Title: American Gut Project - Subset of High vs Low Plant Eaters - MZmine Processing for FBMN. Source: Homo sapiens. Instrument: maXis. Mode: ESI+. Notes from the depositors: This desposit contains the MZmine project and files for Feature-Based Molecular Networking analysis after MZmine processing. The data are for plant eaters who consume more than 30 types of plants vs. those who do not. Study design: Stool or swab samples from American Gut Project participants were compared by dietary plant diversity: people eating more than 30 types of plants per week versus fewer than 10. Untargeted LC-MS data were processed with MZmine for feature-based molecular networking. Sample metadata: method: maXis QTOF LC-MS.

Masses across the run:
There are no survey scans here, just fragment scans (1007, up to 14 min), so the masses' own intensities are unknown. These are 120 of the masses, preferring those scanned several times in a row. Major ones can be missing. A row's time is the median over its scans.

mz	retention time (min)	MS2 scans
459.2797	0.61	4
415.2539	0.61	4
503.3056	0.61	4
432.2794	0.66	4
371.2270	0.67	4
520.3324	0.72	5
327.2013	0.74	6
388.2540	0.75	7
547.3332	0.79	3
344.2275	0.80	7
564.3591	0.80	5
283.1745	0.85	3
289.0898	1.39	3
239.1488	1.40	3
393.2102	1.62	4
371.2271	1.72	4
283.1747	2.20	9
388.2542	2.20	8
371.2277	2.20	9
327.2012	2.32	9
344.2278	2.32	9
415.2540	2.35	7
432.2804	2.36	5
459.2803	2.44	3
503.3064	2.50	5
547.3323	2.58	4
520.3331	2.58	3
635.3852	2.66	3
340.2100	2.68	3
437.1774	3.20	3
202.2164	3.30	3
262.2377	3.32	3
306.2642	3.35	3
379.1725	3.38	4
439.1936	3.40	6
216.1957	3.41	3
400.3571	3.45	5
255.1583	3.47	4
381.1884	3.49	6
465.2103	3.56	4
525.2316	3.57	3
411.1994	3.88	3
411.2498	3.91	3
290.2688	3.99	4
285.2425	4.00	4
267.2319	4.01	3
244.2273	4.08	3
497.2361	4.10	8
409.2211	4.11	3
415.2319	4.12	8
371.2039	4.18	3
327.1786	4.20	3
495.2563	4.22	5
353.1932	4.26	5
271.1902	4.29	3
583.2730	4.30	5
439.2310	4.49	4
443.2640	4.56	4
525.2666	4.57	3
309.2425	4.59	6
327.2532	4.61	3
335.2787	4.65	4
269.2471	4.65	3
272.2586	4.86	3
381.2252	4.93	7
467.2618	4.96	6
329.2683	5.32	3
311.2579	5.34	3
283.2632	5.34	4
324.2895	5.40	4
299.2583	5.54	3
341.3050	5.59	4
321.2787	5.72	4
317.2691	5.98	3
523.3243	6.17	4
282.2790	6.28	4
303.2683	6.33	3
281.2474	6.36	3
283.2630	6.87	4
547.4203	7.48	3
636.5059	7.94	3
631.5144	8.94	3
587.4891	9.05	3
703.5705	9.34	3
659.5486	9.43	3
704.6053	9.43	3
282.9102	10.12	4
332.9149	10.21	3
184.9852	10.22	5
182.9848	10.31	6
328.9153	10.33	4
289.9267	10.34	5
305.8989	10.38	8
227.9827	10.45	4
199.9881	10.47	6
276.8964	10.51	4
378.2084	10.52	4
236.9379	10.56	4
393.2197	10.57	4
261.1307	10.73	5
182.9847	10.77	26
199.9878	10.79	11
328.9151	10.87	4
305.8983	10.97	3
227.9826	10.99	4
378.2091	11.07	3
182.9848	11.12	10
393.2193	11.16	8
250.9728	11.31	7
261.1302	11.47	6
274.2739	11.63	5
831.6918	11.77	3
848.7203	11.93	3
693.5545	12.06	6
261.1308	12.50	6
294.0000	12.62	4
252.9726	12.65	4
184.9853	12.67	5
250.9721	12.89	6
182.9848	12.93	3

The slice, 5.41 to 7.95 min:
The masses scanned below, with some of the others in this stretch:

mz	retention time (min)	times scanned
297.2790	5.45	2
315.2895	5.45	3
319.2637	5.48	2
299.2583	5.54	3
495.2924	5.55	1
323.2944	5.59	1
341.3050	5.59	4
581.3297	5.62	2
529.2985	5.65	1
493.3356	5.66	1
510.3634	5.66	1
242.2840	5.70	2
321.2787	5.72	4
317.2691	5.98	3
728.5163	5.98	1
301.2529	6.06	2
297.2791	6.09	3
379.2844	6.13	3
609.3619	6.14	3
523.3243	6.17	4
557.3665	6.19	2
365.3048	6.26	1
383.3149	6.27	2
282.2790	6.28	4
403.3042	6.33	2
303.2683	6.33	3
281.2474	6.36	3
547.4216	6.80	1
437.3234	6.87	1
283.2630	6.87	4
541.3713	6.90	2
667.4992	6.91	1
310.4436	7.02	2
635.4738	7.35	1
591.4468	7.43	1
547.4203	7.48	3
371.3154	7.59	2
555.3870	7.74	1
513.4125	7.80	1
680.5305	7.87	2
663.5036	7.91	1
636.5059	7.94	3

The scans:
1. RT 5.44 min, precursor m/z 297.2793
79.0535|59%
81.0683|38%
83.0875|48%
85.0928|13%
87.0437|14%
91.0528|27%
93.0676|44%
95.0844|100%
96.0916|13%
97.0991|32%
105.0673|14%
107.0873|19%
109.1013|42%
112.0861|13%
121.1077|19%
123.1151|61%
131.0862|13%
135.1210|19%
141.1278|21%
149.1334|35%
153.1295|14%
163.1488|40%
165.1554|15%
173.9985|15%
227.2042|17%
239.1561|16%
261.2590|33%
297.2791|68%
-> Composition C19H37O2+; not identified further.

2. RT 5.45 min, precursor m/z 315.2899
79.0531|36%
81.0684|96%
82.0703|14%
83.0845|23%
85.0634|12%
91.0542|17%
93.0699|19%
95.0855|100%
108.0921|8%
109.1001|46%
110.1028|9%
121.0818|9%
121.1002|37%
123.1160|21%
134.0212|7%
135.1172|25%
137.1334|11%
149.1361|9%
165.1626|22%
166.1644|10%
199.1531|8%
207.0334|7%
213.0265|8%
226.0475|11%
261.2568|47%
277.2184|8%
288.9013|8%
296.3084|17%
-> Likely formula C19H38O3 ([M+H]+, ion C19H39O3+). Estimated probability 0.90.
Fragment ions:
  79.0531 C6H7+
  83.0845 C6H11+
  85.0634 C5H9O+
  91.0542 C7H7+
  93.0699 C7H9+
  95.0855 C7H11+
  109.1001 C8H13+
  121.1002 C9H13+
  123.1160 C9H15+
  165.1626 C12H21+
  261.2568 C19H33+ (loss of 3 H2O)

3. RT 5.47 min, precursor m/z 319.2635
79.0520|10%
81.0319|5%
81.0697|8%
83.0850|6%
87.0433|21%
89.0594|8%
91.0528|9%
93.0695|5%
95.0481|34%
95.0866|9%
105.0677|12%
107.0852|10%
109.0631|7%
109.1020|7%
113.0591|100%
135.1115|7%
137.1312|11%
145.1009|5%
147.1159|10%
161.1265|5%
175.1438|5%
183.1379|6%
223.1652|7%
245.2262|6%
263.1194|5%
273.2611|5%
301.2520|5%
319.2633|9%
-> Composition C21H35O2+; not identified further. Estimated probability 1.00.
Fragment ions:
  81.0697 C6H9+
  83.0850 C6H11+
  87.0433 C4H7O2+
  91.0528 C7H7+
  93.0695 C7H9+
  95.0481 C6H7O+
  107.0852 C8H11+
  113.0591 C6H9O2+
  137.1312 C10H17+
  145.1009 C11H13+
  147.1159 C11H15+
  183.1379 C11H19O2+
  245.2262 C18H29+ (loss of C3H6O2)
  301.2520 C21H33O+ (loss of H2O)
  319.2633 C21H35O2+ (precursor)

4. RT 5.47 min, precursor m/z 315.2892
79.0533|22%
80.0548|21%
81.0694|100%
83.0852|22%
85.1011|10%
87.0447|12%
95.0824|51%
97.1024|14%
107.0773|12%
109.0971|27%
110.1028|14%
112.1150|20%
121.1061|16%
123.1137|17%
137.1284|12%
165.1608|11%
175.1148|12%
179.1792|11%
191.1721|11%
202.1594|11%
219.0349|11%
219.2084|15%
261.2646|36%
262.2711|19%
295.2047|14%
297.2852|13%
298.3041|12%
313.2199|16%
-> Composition C19H39O3+; not identified further. Much of the strong signal is not assigned to this ion.

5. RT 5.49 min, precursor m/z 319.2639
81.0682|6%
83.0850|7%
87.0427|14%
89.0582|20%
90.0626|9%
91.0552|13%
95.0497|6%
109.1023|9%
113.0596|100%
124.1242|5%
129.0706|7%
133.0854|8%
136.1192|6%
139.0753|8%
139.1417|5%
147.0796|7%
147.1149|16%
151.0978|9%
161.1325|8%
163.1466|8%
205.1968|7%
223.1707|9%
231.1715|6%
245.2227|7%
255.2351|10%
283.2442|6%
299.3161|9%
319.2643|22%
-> Tentative composition C21H35O2+. Estimated probability 0.68.
Chance of each structure for C21H34O2 [M+H]+:
  3alpha-hydroxy-5alpha-pregnan-20-one, CC(=O)C1CCC2C3CCC4CC(O)CCC4(C)C3CCC12C (0.25)
  5alpha-pregnan-20beta-ol-3-one, CC(O)C1CCC2C3CCC4CC(=O)CCC4(C)C3CCC12C (0.04)
  CC(=O)OC1CCC2C3CCC4CCCCC4(C)C3CCC12C (0.04)
  other (0.67)
Fragment ions:
  83.0850 C6H11+
  87.0427 C4H7O2+
  113.0596 C6H9O2+
  139.0753 C8H11O2+
  147.0796 C10H11O+
  161.1325 C12H17+
  163.1466 C12H19+
  319.2643 C21H35O2+ (precursor)

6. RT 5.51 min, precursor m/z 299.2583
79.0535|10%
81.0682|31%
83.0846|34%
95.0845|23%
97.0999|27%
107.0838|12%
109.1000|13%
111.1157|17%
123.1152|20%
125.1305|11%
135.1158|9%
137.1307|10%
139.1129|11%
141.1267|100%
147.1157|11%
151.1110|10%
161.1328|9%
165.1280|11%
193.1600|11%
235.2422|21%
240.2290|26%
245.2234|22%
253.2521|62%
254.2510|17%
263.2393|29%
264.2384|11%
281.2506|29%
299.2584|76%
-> Likely formula C18H34O3 ([M+H]+, ion C18H35O3+). Estimated probability 0.87.
Chance of each structure for C18H34O3 [M+H]+:
  10-Oxooctadecanoic acid, CCCCCCCCC(=O)CCCCCCCCC(=O)O (0.26)
  FA 18:1+1O, CCCCCCCCC1OC1CCCCCCCC(=O)O (0.05)
  other (0.69)
Fragment ions:
  79.0535 C6H7+
  83.0846 C6H11+
  95.0845 C7H11+
  97.0999 C7H13+
  109.1000 C8H13+
  111.1157 C8H15+
  123.1152 C9H15+
  135.1158 C10H15+
  137.1307 C10H17+
  141.1267 C9H17O+
  147.1157 C11H15+
  151.1110 C10H15O+
  245.2234 C18H29+ (loss of 3 H2O)
  253.2521 C17H33O+ (loss of CH2O2)
  299.2584 C18H35O3+ (precursor)

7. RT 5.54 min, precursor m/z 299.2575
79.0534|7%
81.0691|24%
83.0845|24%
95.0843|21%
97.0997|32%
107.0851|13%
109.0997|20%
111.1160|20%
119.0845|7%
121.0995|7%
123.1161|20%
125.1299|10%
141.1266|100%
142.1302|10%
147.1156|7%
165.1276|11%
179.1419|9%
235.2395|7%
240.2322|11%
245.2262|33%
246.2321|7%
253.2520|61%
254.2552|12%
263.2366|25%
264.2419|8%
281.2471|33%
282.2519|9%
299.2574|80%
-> Composition C18H35O3+; not identified further. Estimated probability 1.00.
Fragment ions:
  79.0534 C6H7+
  81.0691 C6H9+
  83.0845 C6H11+
  95.0843 C7H11+
  97.0997 C7H13+
  107.0851 C8H11+
  109.0997 C8H13+
  111.1160 C8H15+
  119.0845 C9H11+
  121.0995 C9H13+
  123.1161 C9H15+
  141.1266 C9H17O+
  147.1156 C11H15+
  235.2395 C17H31+ (loss of CH2O2 + H2O)
  245.2262 C18H29+ (loss of 3 H2O)
  253.2520 C17H33O+ (loss of CH2O2)
  263.2366 C18H31O+ (loss of 2 H2O)
  281.2471 C18H33O2+ (loss of H2O)
  299.2574 C18H35O3+ (precursor)

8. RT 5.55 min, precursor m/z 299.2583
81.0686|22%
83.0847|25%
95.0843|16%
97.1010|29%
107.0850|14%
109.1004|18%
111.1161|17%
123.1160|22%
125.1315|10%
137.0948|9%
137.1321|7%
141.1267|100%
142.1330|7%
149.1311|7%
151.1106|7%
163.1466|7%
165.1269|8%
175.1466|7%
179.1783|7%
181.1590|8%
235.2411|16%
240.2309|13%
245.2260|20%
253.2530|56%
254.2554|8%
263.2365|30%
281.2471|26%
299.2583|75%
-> Likely formula C18H34O3 ([M+H]+, ion C18H35O3+). Estimated probability 0.88. Likely class: Fatty Acyls.
Chance of each structure for C18H34O3 [M+H]+:
  10-Oxooctadecanoic acid, CCCCCCCCC(=O)CCCCCCCCC(=O)O (0.26)
  FA 18:1+1O, CCCCCCCCC1OC1CCCCCCCC(=O)O (0.05)
  other (0.69)
Fragment ions:
  81.0686 C6H9+
  83.0847 C6H11+
  95.0843 C7H11+
  97.1010 C7H13+
  107.0850 C8H11+
  109.1004 C8H13+
  111.1161 C8H15+
  123.1160 C9H15+
  125.1315 C9H17+
  137.0948 C9H13O+
  137.1321 C10H17+
  141.1267 C9H17O+
  149.1311 C11H17+
  151.1106 C10H15O+
  163.1466 C12H19+
  179.1783 C13H23+
  235.2411 C17H31+ (loss of CH2O2 + H2O)
  245.2260 C18H29+ (loss of 3 H2O)
  263.2365 C18H31O+ (loss of 2 H2O)
  281.2471 C18H33O2+ (loss of H2O)
  299.2583 C18H35O3+ (precursor)

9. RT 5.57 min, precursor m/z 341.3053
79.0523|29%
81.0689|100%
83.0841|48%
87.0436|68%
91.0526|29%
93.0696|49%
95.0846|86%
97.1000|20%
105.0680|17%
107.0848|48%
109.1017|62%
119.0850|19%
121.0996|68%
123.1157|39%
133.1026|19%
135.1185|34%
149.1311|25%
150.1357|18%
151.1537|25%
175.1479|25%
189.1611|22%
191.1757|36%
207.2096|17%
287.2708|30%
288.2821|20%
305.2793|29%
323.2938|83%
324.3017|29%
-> Likely formula C21H40O3 ([M+H]+, ion C21H41O3+). Estimated probability 0.97.
Chance of each structure for C21H40O3 [M+H]+:
  henicosa-12,15-diene-1,2,4-triol, CCCCCC=CCC=CCCCCCCCC(O)CC(O)CO (0.27)
  henicosa-12,15-diene-1,2,3-triol, CCCCCC=CCC=CCCCCCCCCC(O)C(O)CO (0.05)
  other (0.68)
Fragment ions:
  81.0689 C6H9+
  83.0841 C6H11+
  87.0436 C4H7O2+
  93.0696 C7H9+
  95.0846 C7H11+
  97.1000 C7H13+
  107.0848 C8H11+
  119.0850 C9H11+
  121.0996 C9H13+
  123.1157 C9H15+
  149.1311 C11H17+
  175.1479 C13H19+
  207.2096 C15H27+
  287.2708 C21H35+ (loss of 3 H2O)
  323.2938 C21H39O2+ (loss of H2O)

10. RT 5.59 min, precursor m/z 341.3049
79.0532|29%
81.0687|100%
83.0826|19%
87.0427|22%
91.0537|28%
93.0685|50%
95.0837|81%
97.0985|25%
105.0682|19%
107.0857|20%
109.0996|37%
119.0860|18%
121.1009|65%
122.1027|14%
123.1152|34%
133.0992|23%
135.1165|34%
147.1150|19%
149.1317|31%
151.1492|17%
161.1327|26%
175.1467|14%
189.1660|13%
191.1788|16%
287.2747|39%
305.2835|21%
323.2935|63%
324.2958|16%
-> Likely formula C21H40O3 ([M+H]+, ion C21H41O3+). Estimated probability 0.97.
Chance of each structure for C21H40O3 [M+H]+:
  henicosa-12,15-diene-1,2,4-triol, CCCCCC=CCC=CCCCCCCCC(O)CC(O)CO (0.27)
  henicosa-12,15-diene-1,2,3-triol, CCCCCC=CCC=CCCCCCCCCC(O)C(O)CO (0.05)
  other (0.68)
Fragment ions:
  79.0532 C6H7+
  81.0687 C6H9+
  87.0427 C4H7O2+
  91.0537 C7H7+
  93.0685 C7H9+
  107.0857 C8H11+
  109.0996 C8H13+
  121.1009 C9H13+
  123.1152 C9H15+
  135.1165 C10H15+
  147.1150 C11H15+
  149.1317 C11H17+
  175.1467 C13H19+
  305.2835 C21H37O+ (loss of 2 H2O)
  323.2935 C21H39O2+ (loss of H2O)

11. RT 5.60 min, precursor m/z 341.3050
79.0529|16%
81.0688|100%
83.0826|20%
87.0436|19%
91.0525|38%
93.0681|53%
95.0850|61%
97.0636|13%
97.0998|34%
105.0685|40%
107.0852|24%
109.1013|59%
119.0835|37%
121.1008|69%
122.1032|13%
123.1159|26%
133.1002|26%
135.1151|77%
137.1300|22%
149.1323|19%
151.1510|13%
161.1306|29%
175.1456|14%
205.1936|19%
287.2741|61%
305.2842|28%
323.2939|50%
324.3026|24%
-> Likely formula C21H40O3 ([M+H]+, ion C21H41O3+). Estimated probability 0.96.
Chance of each structure for C21H40O3 [M+H]+:
  henicosa-12,15-diene-1,2,4-triol, CCCCCC=CCC=CCCCCCCCC(O)CC(O)CO (0.27)
  henicosa-12,15-diene-1,2,3-triol, CCCCCC=CCC=CCCCCCCCCC(O)C(O)CO (0.05)
  other (0.68)
Fragment ions:
  79.0529 C6H7+
  81.0688 C6H9+
  87.0436 C4H7O2+
  95.0850 C7H11+
  97.0636 C6H9O+
  97.0998 C7H13+
  105.0685 C8H9+
  107.0852 C8H11+
  109.1013 C8H13+
  121.1008 C9H13+
  123.1159 C9H15+
  133.1002 C10H13+
  135.1151 C10H15+
  149.1323 C11H17+
  161.1306 C12H17+
  323.2939 C21H39O2+ (loss of H2O)

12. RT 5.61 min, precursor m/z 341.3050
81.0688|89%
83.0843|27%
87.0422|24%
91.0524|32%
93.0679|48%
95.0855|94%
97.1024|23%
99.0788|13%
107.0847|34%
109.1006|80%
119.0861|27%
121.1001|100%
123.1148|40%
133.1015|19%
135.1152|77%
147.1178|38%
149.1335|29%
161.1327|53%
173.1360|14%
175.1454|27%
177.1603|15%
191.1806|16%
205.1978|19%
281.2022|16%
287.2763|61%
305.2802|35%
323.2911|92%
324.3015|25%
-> Likely formula C21H40O3 ([M+H]+, ion C21H41O3+).

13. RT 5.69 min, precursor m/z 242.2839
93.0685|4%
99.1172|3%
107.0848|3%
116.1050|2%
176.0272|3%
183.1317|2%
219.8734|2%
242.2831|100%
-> Composition C16H36N+; not identified further.

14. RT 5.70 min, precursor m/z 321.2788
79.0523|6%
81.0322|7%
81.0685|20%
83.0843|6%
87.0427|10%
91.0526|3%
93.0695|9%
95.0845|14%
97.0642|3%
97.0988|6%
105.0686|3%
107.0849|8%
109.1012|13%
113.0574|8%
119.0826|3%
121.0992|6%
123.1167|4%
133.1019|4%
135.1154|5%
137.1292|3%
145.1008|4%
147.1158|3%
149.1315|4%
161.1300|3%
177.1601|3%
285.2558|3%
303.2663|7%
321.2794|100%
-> Candidate ion formulas, none certain: C21H37O2+, score 0.92. Top candidate: [M+H]+ of C21H36O2. Under C21H37O2+: peaks explained: 303.2663 C21H35O+, 285.2558 C21H33+, 149.1315 C11H17+, 147.1158 C11H15+, 145.1008 C11H13+, 135.1154 C10H15+, 123.1167 C9H15+, 109.1012 C8H13+, 107.0849 C8H11+, 105.0686 C8H9+, 97.0642 C6H9O+, 95.0845 C7H11+, 93.0695 C7H9+, 87.0427 C4H7O2+, 83.0843 C6H11+, 81.0685 C6H9+, 81.0322 C5H5O+. Losses from the precursor: H2O to 303.2663, 2 H2O to 285.2558.

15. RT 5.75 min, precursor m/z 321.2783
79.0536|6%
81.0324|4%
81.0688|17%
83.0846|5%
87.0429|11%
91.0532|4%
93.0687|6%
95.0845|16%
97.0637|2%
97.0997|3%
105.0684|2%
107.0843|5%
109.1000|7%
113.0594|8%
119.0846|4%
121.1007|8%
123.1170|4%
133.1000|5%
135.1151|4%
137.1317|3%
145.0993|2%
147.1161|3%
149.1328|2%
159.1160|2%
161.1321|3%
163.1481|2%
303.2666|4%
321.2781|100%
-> Composition C21H37O2+; not identified further. Estimated probability 1.00.
Fragment ions:
  79.0536 C6H7+
  81.0324 C5H5O+
  81.0688 C6H9+
  83.0846 C6H11+
  87.0429 C4H7O2+
  91.0532 C7H7+
  93.0687 C7H9+
  95.0845 C7H11+
  97.0637 C6H9O+
  97.0997 C7H13+
  105.0684 C8H9+
  107.0843 C8H11+
  109.1000 C8H13+
  113.0594 C6H9O2+
  119.0846 C9H11+
  121.1007 C9H13+
  123.1170 C9H15+
  133.1000 C10H13+
  135.1151 C10H15+
  137.1317 C10H17+
  145.0993 C11H13+
  147.1161 C11H15+
  159.1160 C12H15+
  161.1321 C12H17+
  163.1481 C12H19+
  303.2666 C21H35O+ (loss of H2O)
  321.2781 C21H37O2+ (precursor)

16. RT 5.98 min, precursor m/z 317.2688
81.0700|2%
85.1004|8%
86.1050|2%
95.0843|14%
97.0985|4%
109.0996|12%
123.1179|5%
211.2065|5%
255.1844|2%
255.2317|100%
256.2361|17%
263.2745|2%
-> [M+H]+ of C18H36O4; a weak lead is 2-(2-hydroxyethoxy)ethyl tetradecanoate, CCCCCCCCCCCCCC(=O)OCCOCCO or something close to it. This scan alone may not settle the call. Estimated probability 0.63.
Fragment ions:
  85.1004 C6H13+
  95.0843 C7H11+
  109.0996 C8H13+
  255.2317 C16H31O2+ (loss of C2H6O2)

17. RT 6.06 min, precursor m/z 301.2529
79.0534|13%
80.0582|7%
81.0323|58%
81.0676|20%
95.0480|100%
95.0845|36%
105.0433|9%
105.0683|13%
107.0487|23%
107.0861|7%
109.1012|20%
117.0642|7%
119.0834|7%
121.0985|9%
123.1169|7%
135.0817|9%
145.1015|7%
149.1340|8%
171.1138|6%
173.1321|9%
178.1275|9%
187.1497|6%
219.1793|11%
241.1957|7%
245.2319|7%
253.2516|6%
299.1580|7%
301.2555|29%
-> Tentative composition C21H33O+. This scan alone may not settle the call. Estimated probability 0.87.
Fragment ions:
  79.0534 C6H7+
  81.0323 C5H5O+
  95.0480 C6H7O+
  95.0845 C7H11+
  105.0683 C8H9+
  107.0487 C7H7O+
  109.1012 C8H13+
  123.1169 C9H15+
  173.1321 C13H17+

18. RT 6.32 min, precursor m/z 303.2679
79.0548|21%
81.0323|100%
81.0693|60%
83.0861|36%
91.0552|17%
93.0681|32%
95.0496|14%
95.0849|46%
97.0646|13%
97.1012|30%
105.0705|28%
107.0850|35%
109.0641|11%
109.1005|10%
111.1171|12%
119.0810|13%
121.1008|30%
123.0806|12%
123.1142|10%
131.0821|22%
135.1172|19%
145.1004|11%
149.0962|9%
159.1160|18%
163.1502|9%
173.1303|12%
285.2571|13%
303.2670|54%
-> Composition C21H35O+; not identified further. Estimated probability 1.00.
Chance of each structure for C21H34O [M+H]+:
  2-[(8Z,11Z)-heptadeca-8,11-dienyl]furan, CCCCCC=CCC=CCCCCCCCc1ccco1 (0.11)
  other (0.89)
Fragment ions:
  81.0323 C5H5O+
  81.0693 C6H9+
  95.0849 C7H11+
  97.0646 C6H9O+
  97.1012 C7H13+
  107.0850 C8H11+
  109.0641 C7H9O+
  109.1005 C8H13+
  111.1171 C8H15+
  121.1008 C9H13+
  123.0806 C8H11O+
  145.1004 C11H13+
  159.1160 C12H15+
  285.2571 C21H33+ (loss of H2O)
  303.2670 C21H35O+ (precursor)

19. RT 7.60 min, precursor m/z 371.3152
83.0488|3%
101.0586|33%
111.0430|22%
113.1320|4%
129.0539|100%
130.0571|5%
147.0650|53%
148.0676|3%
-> [M+H]+ of C22H42O4. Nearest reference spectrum Di(2-ethylhexyl) adipate, O=C(CCCCC(=O)OCC(CC)CCCC)OCC(CC)CCCC; the fit is partial, so an isomer is as likely.
Fragment ions:
  101.0586 C5H9O2+
  111.0430 C6H7O2+
  129.0539 C6H9O3+
  147.0650 C6H11O4+

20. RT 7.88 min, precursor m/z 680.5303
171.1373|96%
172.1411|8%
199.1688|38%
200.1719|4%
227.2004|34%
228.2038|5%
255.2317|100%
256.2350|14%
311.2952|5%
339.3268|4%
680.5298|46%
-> Likely formula C36H70O10 ([M+NH4]+, ion C36H74NO10+). Estimated probability 0.98.
Chance of each structure for C36H70O10 [M+NH4]+:
  CCCCCCCCCCCCCC(=O)OCCOCCOCCOCCOCCOCCOCCOC(=O)CCCCCCC (in silico) (0.20)
  other (0.80)
Fragment ions:
  171.1373 C10H19O2+
  199.1688 C12H23O2+
  227.2004 C14H27O2+
  255.2317 C16H31O2+
  680.5298 C36H74NO10+ (precursor)

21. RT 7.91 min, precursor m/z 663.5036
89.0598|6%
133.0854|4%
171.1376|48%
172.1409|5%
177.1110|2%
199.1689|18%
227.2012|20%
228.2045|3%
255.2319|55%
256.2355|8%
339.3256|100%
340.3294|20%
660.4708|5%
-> Appears at about the same time as scan 20, and together they fit one molecule, C36H70O10, as [M+NH4]+ there and [M+H]+ here. The ion is then C36H71O10+.
Fragment ions:
  171.1376 C10H19O2+
  199.1689 C12H23O2+
  255.2319 C16H31O2+
  339.3256 C22H43O2+

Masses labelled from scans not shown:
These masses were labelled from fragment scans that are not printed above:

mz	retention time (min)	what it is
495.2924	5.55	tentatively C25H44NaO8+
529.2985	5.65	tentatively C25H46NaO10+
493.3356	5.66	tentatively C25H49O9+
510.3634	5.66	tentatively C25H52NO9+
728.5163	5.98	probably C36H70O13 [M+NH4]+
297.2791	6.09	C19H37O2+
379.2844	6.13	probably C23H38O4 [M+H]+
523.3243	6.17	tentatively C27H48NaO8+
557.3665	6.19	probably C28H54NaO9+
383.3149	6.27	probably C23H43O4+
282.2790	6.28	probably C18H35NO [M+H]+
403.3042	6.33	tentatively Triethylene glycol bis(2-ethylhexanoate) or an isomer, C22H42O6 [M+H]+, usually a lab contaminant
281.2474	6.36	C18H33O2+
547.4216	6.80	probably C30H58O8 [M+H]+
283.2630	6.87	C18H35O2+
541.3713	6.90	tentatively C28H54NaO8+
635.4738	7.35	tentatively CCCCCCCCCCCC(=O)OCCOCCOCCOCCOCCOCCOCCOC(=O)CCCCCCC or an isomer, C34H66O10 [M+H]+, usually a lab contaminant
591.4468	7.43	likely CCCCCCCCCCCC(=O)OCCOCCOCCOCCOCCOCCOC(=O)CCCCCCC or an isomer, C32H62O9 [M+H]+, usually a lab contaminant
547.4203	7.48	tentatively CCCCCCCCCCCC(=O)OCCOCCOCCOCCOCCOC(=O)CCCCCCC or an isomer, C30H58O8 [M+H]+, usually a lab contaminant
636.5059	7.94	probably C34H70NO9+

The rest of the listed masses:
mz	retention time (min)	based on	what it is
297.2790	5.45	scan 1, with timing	probably [M+H-H2O]+ of the molecule that gives 315.2895 (C19H38O3)
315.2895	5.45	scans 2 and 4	probably C19H38O3 [M+H]+
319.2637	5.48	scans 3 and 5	C21H35O2+
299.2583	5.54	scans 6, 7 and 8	probably C18H34O3 [M+H]+
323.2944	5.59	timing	probably [M+H-H2O]+ of the molecule that gives 341.3050 (C21H40O3)
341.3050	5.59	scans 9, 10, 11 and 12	probably C21H40O3 [M+H]+
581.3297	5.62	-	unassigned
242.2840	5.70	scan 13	probably C16H36N+
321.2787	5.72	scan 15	C21H37O2+
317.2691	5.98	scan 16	tentatively 2-(2-hydroxyethoxy)ethyl tetradecanoate or an isomer, C18H36O4 [M+H]+, usually a lab contaminant
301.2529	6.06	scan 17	tentatively C21H33O+
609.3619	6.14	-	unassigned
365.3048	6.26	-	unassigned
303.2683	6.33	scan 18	C21H35O+
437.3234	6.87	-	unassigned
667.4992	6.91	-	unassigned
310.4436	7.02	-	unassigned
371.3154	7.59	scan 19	tentatively Di(2-ethylhexyl) adipate or an isomer, C22H42O4 [M+H]+, usually a lab contaminant
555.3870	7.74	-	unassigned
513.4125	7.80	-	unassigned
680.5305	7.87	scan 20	probably C36H70O10 [M+NH4]+
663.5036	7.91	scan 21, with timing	probably [M+H]+ of the molecule that gives 680.5305 (C36H70O10)

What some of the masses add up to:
- At 5.45 min, 2 masses probably come from one molecule, C19H38O3: 315.2895 [M+H]+ and 297.2790 [M+H-H2O]+.
- At 5.59 min, 2 masses probably come from one molecule, C21H40O3: 341.3050 [M+H]+ and 323.2944 [M+H-H2O]+.
- At 7.87 min, 2 masses probably come from one molecule, C36H70O10: 680.5305 [M+NH4]+ and 663.5036 [M+H]+.